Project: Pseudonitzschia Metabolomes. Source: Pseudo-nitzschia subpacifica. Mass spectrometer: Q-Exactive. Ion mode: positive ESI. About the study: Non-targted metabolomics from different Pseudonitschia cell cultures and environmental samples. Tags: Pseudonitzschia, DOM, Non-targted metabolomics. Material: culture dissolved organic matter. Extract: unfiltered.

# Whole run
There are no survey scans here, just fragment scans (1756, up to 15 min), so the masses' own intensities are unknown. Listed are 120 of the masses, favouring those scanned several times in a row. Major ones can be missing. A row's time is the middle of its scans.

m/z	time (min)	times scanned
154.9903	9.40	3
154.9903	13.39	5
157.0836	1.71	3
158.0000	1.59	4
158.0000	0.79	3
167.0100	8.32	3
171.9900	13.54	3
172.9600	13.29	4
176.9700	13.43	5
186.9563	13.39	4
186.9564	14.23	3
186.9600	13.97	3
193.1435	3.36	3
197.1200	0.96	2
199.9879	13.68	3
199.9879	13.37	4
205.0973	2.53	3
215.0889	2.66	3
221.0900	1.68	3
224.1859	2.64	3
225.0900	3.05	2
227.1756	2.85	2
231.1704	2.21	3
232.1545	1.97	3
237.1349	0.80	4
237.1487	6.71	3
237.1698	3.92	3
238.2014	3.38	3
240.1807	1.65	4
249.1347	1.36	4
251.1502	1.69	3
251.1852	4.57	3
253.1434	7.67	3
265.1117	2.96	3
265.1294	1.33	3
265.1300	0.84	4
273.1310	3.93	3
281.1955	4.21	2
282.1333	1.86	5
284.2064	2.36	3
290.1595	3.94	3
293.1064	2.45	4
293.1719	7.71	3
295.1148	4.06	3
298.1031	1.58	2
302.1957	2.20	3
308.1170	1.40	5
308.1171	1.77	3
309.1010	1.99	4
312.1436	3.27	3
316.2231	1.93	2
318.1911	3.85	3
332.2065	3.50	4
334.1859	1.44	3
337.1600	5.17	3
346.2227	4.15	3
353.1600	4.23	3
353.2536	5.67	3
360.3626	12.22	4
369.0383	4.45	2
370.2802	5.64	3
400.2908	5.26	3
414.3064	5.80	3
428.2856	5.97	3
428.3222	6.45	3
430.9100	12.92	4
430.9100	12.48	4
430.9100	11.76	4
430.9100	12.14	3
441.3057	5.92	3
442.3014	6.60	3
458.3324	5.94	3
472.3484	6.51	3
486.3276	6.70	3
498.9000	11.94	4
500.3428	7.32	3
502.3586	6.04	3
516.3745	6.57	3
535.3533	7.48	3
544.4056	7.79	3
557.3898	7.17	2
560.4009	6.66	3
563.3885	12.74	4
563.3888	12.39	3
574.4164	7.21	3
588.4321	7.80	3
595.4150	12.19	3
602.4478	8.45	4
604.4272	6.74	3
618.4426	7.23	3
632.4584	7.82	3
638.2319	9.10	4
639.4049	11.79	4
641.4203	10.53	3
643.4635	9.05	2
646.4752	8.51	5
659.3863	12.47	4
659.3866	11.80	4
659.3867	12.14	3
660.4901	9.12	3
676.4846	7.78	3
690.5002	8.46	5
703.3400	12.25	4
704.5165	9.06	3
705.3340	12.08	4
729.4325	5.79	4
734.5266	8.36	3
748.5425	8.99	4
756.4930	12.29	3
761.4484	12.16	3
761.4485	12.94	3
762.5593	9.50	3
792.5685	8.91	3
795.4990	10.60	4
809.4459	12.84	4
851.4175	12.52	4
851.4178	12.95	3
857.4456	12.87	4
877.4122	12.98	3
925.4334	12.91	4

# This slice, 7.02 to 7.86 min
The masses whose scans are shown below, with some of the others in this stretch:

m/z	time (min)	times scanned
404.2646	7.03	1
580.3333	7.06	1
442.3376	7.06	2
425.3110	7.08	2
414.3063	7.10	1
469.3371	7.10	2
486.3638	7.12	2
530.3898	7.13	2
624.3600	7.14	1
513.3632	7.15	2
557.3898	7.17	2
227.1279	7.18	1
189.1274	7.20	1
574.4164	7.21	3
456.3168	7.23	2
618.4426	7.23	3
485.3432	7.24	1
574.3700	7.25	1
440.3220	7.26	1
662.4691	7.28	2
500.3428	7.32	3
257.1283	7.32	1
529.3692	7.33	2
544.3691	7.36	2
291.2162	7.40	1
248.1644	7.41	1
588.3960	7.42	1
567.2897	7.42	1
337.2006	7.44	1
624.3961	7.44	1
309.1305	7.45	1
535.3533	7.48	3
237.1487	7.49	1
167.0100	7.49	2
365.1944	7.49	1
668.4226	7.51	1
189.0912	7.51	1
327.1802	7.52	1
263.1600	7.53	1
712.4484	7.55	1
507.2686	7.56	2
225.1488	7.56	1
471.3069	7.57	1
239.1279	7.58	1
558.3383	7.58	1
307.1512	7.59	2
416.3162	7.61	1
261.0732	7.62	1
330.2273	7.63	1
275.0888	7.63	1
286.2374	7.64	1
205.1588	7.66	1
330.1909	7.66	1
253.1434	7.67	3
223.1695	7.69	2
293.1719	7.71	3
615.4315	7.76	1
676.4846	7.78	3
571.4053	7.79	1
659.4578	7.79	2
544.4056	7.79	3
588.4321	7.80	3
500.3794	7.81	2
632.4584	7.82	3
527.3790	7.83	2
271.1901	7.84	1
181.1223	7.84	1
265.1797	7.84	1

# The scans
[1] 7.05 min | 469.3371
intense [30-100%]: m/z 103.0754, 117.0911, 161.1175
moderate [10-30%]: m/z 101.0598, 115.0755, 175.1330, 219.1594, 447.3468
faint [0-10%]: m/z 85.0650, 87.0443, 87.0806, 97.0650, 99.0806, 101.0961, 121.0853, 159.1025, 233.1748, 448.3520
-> Assigned ions: 161.1175 C8H17O3+, 117.0911 C6H13O2+, 103.0754 C5H11O2+. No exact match. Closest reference: PPG (7), CC(O)COC(C)COC(C)COC(C)COC(C)COC(C)COC(C)CO ([M+H]+ 425.3109), shifted by +44.0262 (+C2H4O). Ion C23H49O9+, neutral C23H48O9. Treat the relationship as a lead only.

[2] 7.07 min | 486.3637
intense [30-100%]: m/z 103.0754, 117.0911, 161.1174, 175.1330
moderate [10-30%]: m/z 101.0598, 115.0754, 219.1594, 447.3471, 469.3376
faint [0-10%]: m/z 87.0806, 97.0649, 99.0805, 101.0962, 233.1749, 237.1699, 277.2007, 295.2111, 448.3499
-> Elutes with scan 1, and the two masses fit one molecule, C23H48O9, as [M+H]+ there and [M+NH4]+ here. So this ion is probably C23H52NO9+.

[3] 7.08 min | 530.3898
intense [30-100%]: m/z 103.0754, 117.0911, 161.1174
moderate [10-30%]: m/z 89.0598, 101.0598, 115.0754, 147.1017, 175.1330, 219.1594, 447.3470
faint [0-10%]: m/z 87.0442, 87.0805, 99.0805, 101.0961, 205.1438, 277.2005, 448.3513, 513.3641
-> Fragments: 219.1594 C11H23O4+, 161.1174 C8H17O3+, 117.0911 C6H13O2+, 103.0754 C5H11O2+, 101.0598 C5H9O2+, 89.0598 C4H9O2+. Likely formula C25H52O10 ([M+NH4]+, ion C25H56NO10+). (p = 0.93).
Structure candidates for C25H52O10 [M+NH4]+, most likely first:
  CC(CO)OCC(C)OCC(C)OCC(C)OCC(C)OCC(C)OCC(C)OCCOCCO (in silico) 0.13
  not listed 0.87

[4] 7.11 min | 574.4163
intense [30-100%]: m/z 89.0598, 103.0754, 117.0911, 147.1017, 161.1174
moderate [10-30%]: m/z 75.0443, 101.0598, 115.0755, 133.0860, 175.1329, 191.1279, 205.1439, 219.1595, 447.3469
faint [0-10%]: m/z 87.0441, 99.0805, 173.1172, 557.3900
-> Assigned product ions: 161.1174 C8H17O3+, 117.0911 C6H13O2+, 103.0754 C5H11O2+, 89.0598 C4H9O2+. Likely formula C27H56O11 ([M+NH4]+, ion C27H60NO11+). (p = 0.97)

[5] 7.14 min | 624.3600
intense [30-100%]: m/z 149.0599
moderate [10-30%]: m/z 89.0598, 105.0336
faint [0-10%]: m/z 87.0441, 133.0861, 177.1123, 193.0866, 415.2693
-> Assigned ions: 149.0599 C9H9O2+, 133.0861 C6H13O3+, 105.0336 C7H5O+, 89.0598 C4H9O2+. Likely formula C29H50O13 ([M+NH4]+, ion C29H54NO13+). (p = 0.99).
Structure candidates for C29H50O13 [M+NH4]+, most likely first:
  O=C(OCCOCCOCCOCCOCCOCCOCCOCCOCCOCCOCCO)c1ccccc1 (in silico) 0.21
  not listed 0.79

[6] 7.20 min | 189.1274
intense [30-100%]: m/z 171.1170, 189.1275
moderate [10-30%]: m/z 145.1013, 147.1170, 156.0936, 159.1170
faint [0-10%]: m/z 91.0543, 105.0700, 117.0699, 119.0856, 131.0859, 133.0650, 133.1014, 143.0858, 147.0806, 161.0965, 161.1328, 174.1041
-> Assigned ions: 171.1170 C13H15+, 159.1170 C12H15+, 147.1170 C11H15+, 145.1013 C11H13+, 119.0856 C9H11+, 105.0700 C8H9+. Ion formula C13H17O+; adduct and structure open. (p = 1.00)

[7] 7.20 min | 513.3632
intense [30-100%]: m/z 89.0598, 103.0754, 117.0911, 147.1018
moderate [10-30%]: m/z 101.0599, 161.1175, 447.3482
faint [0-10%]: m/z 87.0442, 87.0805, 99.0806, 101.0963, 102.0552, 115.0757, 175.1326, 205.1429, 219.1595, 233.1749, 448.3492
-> Comes out with scan 3, and the two masses fit one molecule, C25H52O10, as [M+NH4]+ there and [M+H]+ here. So this ion is probably C25H53O10+.

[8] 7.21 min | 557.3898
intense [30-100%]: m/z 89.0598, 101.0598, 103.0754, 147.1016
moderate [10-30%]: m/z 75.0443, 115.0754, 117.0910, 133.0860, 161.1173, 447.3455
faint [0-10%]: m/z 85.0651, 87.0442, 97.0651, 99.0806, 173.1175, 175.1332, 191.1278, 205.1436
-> Elutes with scan 4, and the two masses fit one molecule, C27H56O11, as [M+NH4]+ there and [M+H]+ here. So this ion is probably C27H57O11+.

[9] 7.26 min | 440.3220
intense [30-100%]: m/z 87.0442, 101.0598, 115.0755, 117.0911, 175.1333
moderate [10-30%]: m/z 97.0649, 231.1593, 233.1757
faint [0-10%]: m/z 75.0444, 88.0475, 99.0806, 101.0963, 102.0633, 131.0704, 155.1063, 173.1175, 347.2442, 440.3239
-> Assigned ions: 175.1333 C9H19O3+, 117.0911 C6H13O2+, 115.0755 C6H11O2+, 87.0442 C4H7O2+. Likely formula C21H42O8 ([M+NH4]+, ion C21H46NO8+). (p = 0.95). Likely class: Organooxygen compounds.
Structure candidates for C21H42O8 [M+NH4]+, most likely first:
  CC(O)COC(C)COC(C)COC(C)COC(C)COC(C)COCC1CO1 (in silico) 0.13
  not listed 0.87

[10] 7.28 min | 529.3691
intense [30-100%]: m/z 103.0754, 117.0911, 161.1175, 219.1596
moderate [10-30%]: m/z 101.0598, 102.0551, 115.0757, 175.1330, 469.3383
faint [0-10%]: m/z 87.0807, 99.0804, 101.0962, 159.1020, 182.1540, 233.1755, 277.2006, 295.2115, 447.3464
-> By mass alone: 161.1175 C8H17O3+, 117.0911 C6H13O2+, 103.0754 C5H11O2+, 102.0551 C4H8NO2+, 101.0598 C5H9O2+. No confident formula. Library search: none.

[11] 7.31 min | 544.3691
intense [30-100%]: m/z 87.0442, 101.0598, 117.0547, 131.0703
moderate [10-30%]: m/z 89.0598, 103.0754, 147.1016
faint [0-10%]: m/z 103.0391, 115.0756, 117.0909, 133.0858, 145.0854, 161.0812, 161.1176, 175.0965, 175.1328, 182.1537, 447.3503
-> Fragment formulas: 117.0547 C5H9O3+, 101.0598 C5H9O2+, 87.0442 C4H7O2+. Likely formula C25H50O11 ([M+NH4]+, ion C25H54NO11+). (p = 0.96)

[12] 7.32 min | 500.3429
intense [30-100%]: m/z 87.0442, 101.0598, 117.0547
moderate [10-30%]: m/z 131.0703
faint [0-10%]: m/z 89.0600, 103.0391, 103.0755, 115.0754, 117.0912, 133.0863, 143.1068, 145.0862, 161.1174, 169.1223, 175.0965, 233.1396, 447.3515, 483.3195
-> Assigned ions: 131.0703 C6H11O3+, 117.0547 C5H9O3+, 101.0598 C5H9O2+, 87.0442 C4H7O2+. Ion formula C23H50NO10+; adduct and structure open. Possibly formed in the source. (p = 0.98)

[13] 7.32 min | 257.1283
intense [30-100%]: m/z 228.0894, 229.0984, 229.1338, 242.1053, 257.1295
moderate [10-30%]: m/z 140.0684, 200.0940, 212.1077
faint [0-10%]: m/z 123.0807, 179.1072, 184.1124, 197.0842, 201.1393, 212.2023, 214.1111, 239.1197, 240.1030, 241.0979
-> Fragment formulas: 240.1030 C15H14NO2+, 229.1338 C14H17N2O+, 212.1077 C14H14NO+, 201.1393 C13H17N2+. Ion formula C15H17N2O2+; adduct and structure open. (p = 1.00)

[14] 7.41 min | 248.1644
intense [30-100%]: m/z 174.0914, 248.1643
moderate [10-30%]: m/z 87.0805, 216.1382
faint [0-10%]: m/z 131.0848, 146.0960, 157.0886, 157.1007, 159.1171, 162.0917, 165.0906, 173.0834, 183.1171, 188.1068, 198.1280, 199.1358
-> Assigned product ions: 216.1382 C14H18NO+, 174.0914 C11H12NO+, 146.0960 C10H12N+, 87.0805 C5H11O+. Likely formula C15H21NO2 ([M+H]+, ion C15H22NO2+). (p = 0.86)

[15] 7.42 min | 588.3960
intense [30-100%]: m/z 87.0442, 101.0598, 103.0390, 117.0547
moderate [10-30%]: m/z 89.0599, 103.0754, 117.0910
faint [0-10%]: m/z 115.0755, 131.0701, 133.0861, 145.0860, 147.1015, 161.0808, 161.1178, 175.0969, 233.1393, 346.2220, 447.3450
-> Assigned product ions: 117.0547 C5H9O3+, 103.0754 C5H11O2+, 103.0390 C4H7O3+, 101.0598 C5H9O2+, 89.0599 C4H9O2+, 87.0442 C4H7O2+. Likely formula C27H54O12 ([M+NH4]+, ion C27H58NO12+). (p = 0.97).
Structure candidates for C27H54O12 [M+NH4]+, most likely first:
  CCOCCOCCOCCOCCOCCOCCOCCOCCOCCOCCC(=O)OC(C)(C)C 0.04
  CCCCCCOCCOCCOCCOCCOCCOCCOCCOCCOCCOCC(=O)OC 0.04
  CCC(C)COCCOCCOCCOCCOCCOCCOCCOCCOCCOCCC(=O)OC 0.03
  CCCCOCCOCCOCCOCCOCCOCCOCCOCCOCCOCCC(=O)OCC 0.03
  not listed 0.86

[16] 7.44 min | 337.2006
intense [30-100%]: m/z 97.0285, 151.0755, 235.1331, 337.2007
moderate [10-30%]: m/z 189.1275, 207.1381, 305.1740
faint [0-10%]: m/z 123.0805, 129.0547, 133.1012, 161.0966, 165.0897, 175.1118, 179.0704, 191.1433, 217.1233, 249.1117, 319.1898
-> Fragment formulas: 305.1740 C18H25O4+, 235.1331 C14H19O3+, 207.1381 C13H19O2+, 189.1275 C13H17O+, 151.0755 C9H11O2+, 97.0285 C5H5O2+. Likely formula C19H28O5 ([M+H]+, ion C19H29O5+). (p = 0.83)

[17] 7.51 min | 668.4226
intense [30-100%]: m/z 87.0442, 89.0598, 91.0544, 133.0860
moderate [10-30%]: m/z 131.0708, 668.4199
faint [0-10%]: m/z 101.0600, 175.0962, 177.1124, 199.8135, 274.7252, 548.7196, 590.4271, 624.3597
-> Assigned product ions: 91.0544 C7H7+, 87.0442 C4H7O2+. Best ion formula, uncertain: C32H62NO13+. (p = 0.68)

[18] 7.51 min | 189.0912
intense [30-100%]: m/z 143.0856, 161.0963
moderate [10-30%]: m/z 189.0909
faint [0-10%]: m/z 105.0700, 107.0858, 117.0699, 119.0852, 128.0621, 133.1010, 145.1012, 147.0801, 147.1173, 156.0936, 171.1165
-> Assigned ions: 161.0963 C11H13O+, 145.1012 C11H13+, 143.0856 C11H11+, 105.0700 C8H9+. Ion formula C12H13O2+; adduct and structure open. (p = 1.00)

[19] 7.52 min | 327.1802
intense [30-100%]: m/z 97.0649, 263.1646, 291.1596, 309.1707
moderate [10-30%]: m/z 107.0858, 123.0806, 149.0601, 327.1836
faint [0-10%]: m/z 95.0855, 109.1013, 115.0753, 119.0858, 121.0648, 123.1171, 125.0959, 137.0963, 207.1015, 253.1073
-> Assigned ions: 309.1707 C17H25O5+, 263.1646 C16H23O3+. Ion formula C17H27O6+; adduct and structure open. (p = 0.99)

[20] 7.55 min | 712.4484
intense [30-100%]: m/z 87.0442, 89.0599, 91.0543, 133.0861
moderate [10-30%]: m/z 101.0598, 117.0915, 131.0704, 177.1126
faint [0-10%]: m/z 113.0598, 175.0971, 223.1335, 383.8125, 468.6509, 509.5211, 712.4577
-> Tentative formulas, best first: C34H66NO14+ 0.66. Top candidate: [M+NH4]+ of C34H62O14. Under C34H66NO14+: peaks explained: 133.0861 C6H13O3+, 131.0704 C6H11O3+, 101.0598 C5H9O2+, 91.0543 C7H7+, 89.0599 C4H9O2+, 87.0442 C4H7O2+. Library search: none.

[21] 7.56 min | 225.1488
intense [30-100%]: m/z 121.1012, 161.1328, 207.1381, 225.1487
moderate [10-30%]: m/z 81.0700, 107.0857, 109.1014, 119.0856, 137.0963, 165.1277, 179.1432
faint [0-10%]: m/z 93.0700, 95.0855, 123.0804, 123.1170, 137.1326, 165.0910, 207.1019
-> Assigned product ions: 207.1381 C13H19O2+, 161.1328 C12H17+, 121.1012 C9H13+. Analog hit: Walleminone | C=C1CC(O)C(O)C(C)C(=O)CC2C1CC2(C)C | [M+H]+ | delta -28.0313 | -C2H4. Formula C13H20O3, [M+H]+. The link is tentative.

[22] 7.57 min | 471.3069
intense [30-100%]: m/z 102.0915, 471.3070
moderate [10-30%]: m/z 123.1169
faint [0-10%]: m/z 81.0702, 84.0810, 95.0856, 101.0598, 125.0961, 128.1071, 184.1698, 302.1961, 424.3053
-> Fragments: 184.1698 C11H22NO+, 128.1071 C7H14NO+, 123.1169 C9H15+, 102.0915 C5H12NO+, 84.0810 C5H10N+, 81.0702 C6H9+. Best ion formula, uncertain: C24H43N2O7+. (p = 0.80)

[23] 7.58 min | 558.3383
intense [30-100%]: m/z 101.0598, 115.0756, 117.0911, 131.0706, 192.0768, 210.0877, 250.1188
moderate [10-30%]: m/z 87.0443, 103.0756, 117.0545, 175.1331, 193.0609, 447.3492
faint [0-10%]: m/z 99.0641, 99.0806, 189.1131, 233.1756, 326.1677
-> By mass alone: 131.0706 C6H11O3+, 117.0911 C6H13O2+, 115.0756 C6H11O2+, 103.0756 C5H11O2+, 101.0598 C5H9O2+. Tentative formulas, best first: C27H48N3O9+ 0.31. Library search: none.

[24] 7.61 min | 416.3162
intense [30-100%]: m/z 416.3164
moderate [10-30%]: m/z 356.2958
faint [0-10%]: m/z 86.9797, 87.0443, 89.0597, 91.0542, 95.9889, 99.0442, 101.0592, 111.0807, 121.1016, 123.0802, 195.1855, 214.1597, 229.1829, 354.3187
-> Losses from the precursor: C2H4O2 to 356.2958. Assigned ions: 356.2958 C24H38NO+, 99.0442 C5H7O2+, 91.0542 C7H7+. Best ion formula, uncertain: C26H42NO3+. (p = 0.81).
Structure candidates for C26H41NO3 [M+H]+, most likely first:
  CC(=O)OC1CCC2(C)C(CCC3C4CC(N5CCCCC5)C(=O)C4(C)CCC32)C1 0.39
  CC(=O)OC1CC2CCC3C4CCC(=O)C4(C)CCC3C2(C)CC1N1CCCCC1 0.16
  CC(=O)OC1CCC2(C)C(=CCC3C2CCC2(C)C(C(C)C(=O)N(C)C)CCC32)C1 0.06
  CCNC(=O)C(C)C1CCC2C3=CCC4CC(OC(C)=O)CCC4(C)C3CCC21C 0.04
  not listed 0.35

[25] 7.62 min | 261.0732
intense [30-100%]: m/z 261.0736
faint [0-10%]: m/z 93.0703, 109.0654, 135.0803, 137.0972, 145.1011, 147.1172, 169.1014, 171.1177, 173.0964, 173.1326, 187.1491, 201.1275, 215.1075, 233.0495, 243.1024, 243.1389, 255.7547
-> Best ion formula, uncertain: C12H14NaO5+. A better scan would help confirm this.

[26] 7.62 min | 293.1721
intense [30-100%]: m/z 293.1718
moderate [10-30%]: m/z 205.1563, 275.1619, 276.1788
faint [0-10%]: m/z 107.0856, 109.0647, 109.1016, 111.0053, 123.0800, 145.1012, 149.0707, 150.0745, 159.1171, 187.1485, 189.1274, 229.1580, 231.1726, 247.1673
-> Losses from the precursor: H2O to 275.1619, CH2O2 to 247.1673. Likely formula C15H26O4 ([M+Na]+, ion C15H26NaO4+). (p = 0.77)

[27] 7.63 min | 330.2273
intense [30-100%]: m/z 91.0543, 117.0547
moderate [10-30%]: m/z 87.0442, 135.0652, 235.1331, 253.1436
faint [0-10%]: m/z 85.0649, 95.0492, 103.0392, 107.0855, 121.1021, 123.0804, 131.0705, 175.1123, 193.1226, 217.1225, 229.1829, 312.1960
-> Likely formula C17H28O5 ([M+NH4]+, ion C17H32NO5+). A better scan would help confirm this. (p = 0.82)

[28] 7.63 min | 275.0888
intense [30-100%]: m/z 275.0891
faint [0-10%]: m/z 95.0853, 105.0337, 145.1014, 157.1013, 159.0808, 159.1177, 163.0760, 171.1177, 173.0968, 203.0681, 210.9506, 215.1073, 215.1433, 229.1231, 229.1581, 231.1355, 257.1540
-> Best ion formula, uncertain: C13H16NaO5+.

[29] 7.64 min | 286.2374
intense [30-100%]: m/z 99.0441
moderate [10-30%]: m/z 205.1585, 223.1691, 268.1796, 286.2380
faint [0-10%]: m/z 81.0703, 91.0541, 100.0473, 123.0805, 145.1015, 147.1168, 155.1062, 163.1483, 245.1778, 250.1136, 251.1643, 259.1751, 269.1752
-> Best ion formula, uncertain: C16H32NO3+. A better scan would help confirm this. (p = 0.76)

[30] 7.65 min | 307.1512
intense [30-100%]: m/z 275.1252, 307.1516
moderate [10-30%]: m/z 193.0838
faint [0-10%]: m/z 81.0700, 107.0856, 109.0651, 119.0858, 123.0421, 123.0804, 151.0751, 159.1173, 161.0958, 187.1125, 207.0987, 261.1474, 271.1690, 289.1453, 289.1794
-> Losses from the precursor: CH4O to 275.1252. Best ion formula, uncertain: C15H24NaO5+. A better scan would help confirm this. (p = 0.69).
Structure candidates for C15H24O5 [M+Na]+, most likely first:
  Dihydroartemisinin, CC1CCC2C(C)C(O)OC3OC4(C)CCC1C32OO4 0.28
  CC1CCC2C(C)C(O)OC3OCC4(C)CC1C32OO4 0.12
  CC(C=O)C1CCC(C)C2CCC3(C)OOC12C(O)O3 0.10
  CC1C(O)OC2OC3(C)CCC4(C)CCCC1C24OO3 0.03
  CC1CCC2C(C)C(O)OC3OC4(C)OC32C1CC4O 0.03
  not listed 0.44

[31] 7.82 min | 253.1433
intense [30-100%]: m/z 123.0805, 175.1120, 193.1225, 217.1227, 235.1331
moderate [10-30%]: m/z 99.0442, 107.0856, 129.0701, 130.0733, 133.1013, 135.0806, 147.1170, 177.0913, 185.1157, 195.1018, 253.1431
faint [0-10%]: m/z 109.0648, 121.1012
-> Fragments: 235.1331 C14H19O3+, 217.1227 C14H17O2+, 193.1225 C12H17O2+, 175.1120 C12H15O+, 135.0806 C9H11O+, 123.0805 C8H11O+. Likely formula C14H20O4 ([M+H]+, ion C14H21O4+). (p = 0.83)

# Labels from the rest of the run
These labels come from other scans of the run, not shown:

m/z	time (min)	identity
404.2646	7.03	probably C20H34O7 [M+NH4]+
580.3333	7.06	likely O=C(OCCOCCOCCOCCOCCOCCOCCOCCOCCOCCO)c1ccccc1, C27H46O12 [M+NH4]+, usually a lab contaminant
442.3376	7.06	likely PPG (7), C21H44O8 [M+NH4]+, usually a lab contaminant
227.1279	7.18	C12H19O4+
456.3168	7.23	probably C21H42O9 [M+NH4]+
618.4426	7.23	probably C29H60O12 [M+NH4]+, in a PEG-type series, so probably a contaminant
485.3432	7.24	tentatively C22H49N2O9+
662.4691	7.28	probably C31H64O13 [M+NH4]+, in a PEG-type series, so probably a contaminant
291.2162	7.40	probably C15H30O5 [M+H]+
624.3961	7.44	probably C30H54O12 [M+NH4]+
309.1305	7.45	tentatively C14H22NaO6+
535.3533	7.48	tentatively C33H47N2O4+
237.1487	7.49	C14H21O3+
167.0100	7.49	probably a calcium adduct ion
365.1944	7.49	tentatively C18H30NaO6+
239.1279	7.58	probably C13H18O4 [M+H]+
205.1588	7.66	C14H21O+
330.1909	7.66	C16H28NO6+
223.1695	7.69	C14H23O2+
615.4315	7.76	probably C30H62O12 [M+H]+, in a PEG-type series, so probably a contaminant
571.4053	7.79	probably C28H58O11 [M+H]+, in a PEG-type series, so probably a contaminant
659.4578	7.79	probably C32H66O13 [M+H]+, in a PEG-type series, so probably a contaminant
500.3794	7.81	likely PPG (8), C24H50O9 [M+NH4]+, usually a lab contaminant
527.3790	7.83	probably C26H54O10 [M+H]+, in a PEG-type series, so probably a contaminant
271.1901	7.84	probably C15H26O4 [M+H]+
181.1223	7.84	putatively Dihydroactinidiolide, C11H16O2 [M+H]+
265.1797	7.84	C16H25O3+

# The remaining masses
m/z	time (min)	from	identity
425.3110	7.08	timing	probably [M+H]+ of the molecule that gives 442.3376 (likely PPG (7)), usually a lab contaminant
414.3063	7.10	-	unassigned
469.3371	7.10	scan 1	probably C23H48O9 [M+H]+
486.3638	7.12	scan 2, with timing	probably [M+NH4]+ of the molecule that gives 469.3371 (C23H48O9)
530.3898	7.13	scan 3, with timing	probably [M+NH4]+ of the molecule that gives 513.3632 (C25H52O10)
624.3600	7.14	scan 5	probably C29H50O13 [M+NH4]+
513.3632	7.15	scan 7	probably C25H52O10 [M+H]+
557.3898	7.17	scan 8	probably C27H56O11 [M+H]+
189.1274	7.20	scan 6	C13H17O+
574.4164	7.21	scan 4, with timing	probably [M+NH4]+ of the molecule that gives 557.3898 (C27H56O11)
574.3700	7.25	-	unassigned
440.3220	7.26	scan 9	probably C21H42O8 [M+NH4]+
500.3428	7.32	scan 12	C23H50NO10+
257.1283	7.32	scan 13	C15H17N2O2+
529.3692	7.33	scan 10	unassigned
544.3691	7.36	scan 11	probably C25H50O11 [M+NH4]+
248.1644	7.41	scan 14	probably C15H21NO2 [M+H]+
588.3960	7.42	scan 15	probably C27H54O12 [M+NH4]+
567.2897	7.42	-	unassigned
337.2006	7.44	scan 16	probably C19H28O5 [M+H]+
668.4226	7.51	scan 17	tentatively C32H62NO13+
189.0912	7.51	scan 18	C12H13O2+
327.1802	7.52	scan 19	C17H27O6+
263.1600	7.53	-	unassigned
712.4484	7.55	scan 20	unassigned
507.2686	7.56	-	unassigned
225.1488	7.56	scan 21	probably C13H20O3 [M+H]+
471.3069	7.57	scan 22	tentatively C24H43N2O7+
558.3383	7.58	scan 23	unassigned
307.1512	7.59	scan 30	tentatively C15H24NaO5+
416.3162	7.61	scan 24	tentatively C26H42NO3+
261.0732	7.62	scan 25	tentatively C12H14NaO5+
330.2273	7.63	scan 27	probably C17H28O5 [M+NH4]+
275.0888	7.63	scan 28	tentatively C13H16NaO5+
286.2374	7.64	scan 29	tentatively C16H32NO3+
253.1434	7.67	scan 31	probably C14H20O4 [M+H]+
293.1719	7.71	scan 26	probably C15H26O4 [M+Na]+
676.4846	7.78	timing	probably [M+NH4]+ of the molecule that gives 659.4578 (C32H66O13), in a PEG-type series, so probably a contaminant
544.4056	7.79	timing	probably [M+NH4]+ of the molecule that gives 527.3790 (C26H54O10), in a PEG-type series, so probably a contaminant
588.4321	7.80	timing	probably [M+NH4]+ of the molecule that gives 571.4053 (C28H58O11), in a PEG-type series, so probably a contaminant
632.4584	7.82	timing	probably [M+NH4]+ of the molecule that gives 615.4315 (C30H62O12), in a PEG-type series, so probably a contaminant

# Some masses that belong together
- At 7.06 min, 2 masses probably come from one molecule, likely PPG (7) (C21H44O8), usually a lab contaminant: 442.3376 [M+NH4]+ and 425.3110 [M+H]+.
- At 7.10 min, 2 masses probably come from one molecule, C23H48O9: 469.3371 [M+H]+ and 486.3638 [M+NH4]+.
- At 7.15 min, 2 masses probably come from one molecule, C25H52O10: 513.3632 [M+H]+ and 530.3898 [M+NH4]+.
- At 7.17 min, 2 masses probably come from one molecule, C27H56O11: 557.3898 [M+H]+ and 574.4164 [M+NH4]+.
- At 7.76 min, 2 masses probably come from one molecule, C30H62O12, in a PEG-type series, so probably a contaminant: 615.4315 [M+H]+ and 632.4584 [M+NH4]+.
- At 7.79 min, 2 masses probably come from one molecule, C28H58O11, in a PEG-type series, so probably a contaminant: 571.4053 [M+H]+ and 588.4321 [M+NH4]+.
- At 7.79 min, 2 masses probably come from one molecule, C32H66O13, in a PEG-type series, so probably a contaminant: 659.4578 [M+H]+ and 676.4846 [M+NH4]+.
- At 7.83 min, 2 masses probably come from one molecule, C26H54O10, in a PEG-type series, so probably a contaminant: 527.3790 [M+H]+ and 544.4056 [M+NH4]+.